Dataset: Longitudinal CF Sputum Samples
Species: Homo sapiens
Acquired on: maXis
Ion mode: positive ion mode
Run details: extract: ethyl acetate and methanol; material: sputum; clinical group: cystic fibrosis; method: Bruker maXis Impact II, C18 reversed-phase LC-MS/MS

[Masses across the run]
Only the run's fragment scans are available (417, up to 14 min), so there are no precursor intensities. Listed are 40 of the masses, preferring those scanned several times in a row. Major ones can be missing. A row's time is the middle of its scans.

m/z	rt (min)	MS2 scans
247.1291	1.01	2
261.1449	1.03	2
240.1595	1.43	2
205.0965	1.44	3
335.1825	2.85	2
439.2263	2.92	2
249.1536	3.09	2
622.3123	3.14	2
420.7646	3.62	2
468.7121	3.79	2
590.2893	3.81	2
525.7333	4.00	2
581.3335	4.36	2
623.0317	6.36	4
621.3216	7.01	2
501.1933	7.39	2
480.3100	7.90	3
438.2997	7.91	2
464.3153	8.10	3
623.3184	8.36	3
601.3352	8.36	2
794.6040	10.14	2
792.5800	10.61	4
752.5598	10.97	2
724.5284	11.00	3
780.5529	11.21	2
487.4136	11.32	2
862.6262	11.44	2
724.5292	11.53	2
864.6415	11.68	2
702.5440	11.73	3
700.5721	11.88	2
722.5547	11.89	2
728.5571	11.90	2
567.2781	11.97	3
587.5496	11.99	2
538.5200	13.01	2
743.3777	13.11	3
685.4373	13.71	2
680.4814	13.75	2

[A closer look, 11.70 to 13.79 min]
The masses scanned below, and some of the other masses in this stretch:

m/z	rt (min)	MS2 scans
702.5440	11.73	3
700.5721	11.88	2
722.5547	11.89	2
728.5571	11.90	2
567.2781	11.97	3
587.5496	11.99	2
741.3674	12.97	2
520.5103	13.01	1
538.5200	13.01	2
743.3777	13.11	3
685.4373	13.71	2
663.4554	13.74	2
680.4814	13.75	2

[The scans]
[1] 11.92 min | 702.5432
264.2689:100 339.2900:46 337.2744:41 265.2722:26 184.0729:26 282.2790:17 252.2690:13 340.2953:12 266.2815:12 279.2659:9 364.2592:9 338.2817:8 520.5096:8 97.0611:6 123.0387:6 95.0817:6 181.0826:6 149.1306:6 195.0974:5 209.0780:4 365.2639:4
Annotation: Composition C39H77NO7P+; not identified further.
Fragment ions:
  m/z 520.5096 C34H66NO2+
  m/z 364.2592 C18H39NO4P+
  m/z 339.2900 C21H39O3+
  m/z 337.2744 C21H37O3+
  m/z 282.2790 C18H36NO+
  m/z 264.2689 C18H34N+
  m/z 252.2690 C17H34N+
  m/z 184.0729 C5H15NO4P+

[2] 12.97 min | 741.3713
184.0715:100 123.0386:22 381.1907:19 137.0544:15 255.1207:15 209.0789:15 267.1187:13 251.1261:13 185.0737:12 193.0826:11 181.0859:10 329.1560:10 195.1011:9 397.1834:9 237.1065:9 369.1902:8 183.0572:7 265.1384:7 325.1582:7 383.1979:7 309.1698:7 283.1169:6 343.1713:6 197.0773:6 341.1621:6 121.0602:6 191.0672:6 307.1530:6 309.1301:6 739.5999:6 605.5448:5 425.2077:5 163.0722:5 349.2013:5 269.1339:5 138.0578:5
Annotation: The ion is best explained as C28H62N4O14PS+.
Fragment ions:
  m/z 209.0789 C5H14N4O3P+
  m/z 197.0773 C5H13N2O6+
  m/z 193.0826 C6H13N2O5+
  m/z 184.0715 C7H10N3O3+
  m/z 181.0859 C10H13O3+
  m/z 121.0602 C3H9N2O3+

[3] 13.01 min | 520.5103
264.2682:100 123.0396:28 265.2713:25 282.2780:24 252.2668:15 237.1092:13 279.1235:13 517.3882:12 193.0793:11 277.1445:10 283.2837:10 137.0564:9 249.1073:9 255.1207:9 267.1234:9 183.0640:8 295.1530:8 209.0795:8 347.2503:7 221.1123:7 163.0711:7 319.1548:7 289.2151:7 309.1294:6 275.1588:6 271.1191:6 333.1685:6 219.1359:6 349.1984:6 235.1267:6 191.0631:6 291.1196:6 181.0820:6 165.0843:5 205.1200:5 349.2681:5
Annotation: ceramide; Cer 18:1;O2/16:0; C34H67NO3; [M+H-H2O]+.
Fragment ions:
  m/z 282.2780 C18H36NO+
  m/z 264.2682 C18H34N+
  m/z 252.2668 C17H34N+

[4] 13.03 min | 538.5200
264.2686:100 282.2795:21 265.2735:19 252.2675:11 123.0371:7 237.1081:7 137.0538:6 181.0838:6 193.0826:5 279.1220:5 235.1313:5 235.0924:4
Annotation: Appears at about the same time as scan 3, and together they fit one molecule, C34H67NO3, as [M+H-H2O]+ there and [M+H]+ here. [M+H]+ of Cer 18:1;O2/16:0, C34H67NO3 (rule-based lipid annotation).
Fragment ions:
  m/z 282.2795 C18H36NO+
  m/z 264.2686 C18H34N+
  m/z 252.2675 C17H34N+

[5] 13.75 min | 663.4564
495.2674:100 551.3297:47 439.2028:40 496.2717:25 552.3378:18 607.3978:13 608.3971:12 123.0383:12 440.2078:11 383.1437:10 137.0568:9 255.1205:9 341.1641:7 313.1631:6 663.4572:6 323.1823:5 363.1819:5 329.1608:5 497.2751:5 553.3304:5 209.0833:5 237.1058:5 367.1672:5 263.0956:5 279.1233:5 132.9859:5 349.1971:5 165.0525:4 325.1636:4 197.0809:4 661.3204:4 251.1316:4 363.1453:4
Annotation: Tentative: Tris(2,4-di-tert-butylphenyl)phosphate (C42H63O4P, [M+H]+), CC(C)(C)c1ccc(OP(=O)(Oc2ccc(C(C)(C)C)cc2C(C)(C)C)Oc2ccc(C(C)(C)C)cc2C(C)(C)C)c(C(C)(C)C)c1, or a close isomer.
Fragment ions:
  m/z 663.4572 C42H64O4P+ precursor
  m/z 608.3971 C38H57O4P+•
  m/z 552.3378 C34H49O4P+•
  m/z 551.3297 C34H48O4P+
  m/z 495.2674 C30H40O4P+
  m/z 439.2028 C26H32O4P+

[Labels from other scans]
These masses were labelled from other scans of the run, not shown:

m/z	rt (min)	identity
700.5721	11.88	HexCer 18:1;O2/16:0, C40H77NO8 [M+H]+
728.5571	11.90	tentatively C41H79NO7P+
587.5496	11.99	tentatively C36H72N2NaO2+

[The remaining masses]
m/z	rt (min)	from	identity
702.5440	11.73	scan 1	C39H77NO7P+
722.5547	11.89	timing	probably [M+Na]+ of the molecule that gives 700.5721 (HexCer 18:1;O2/16:0)
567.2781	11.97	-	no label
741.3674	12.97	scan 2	C28H62N4O14PS+
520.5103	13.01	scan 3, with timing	probably [M+H-H2O]+ of the molecule that gives 538.5200 (Cer 18:1;O2/16:0)
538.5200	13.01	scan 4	Cer 18:1;O2/16:0, C34H67NO3 [M+H]+
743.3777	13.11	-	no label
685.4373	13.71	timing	probably [M+Na]+ of the molecule that gives 663.4554 (tentatively Tris(2,4-di-tert-butylphenyl)phosphate or an isomer), usually a lab contaminant
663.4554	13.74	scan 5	tentatively Tris(2,4-di-tert-butylphenyl)phosphate or an isomer, C42H63O4P [M+H]+, usually a lab contaminant
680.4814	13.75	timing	probably [M+NH4]+ of the molecule that gives 663.4554 (tentatively Tris(2,4-di-tert-butylphenyl)phosphate or an isomer), usually a lab contaminant

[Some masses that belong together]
- At 11.88 min, 2 masses probably come from one molecule, HexCer 18:1;O2/16:0 (C40H77NO8): 700.5721 [M+H]+ and 722.5547 [M+Na]+.
- At 13.01 min, 2 masses probably come from one molecule, Cer 18:1;O2/16:0 (C34H67NO3): 538.5200 [M+H]+ and 520.5103 [M+H-H2O]+.
- At 13.74 min, 3 masses probably come from one molecule, tentatively Tris(2,4-di-tert-butylphenyl)phosphate or an isomer (C42H63O4P), usually a lab contaminant: 663.4554 [M+H]+, 685.4373 [M+Na]+ and 680.4814 [M+NH4]+.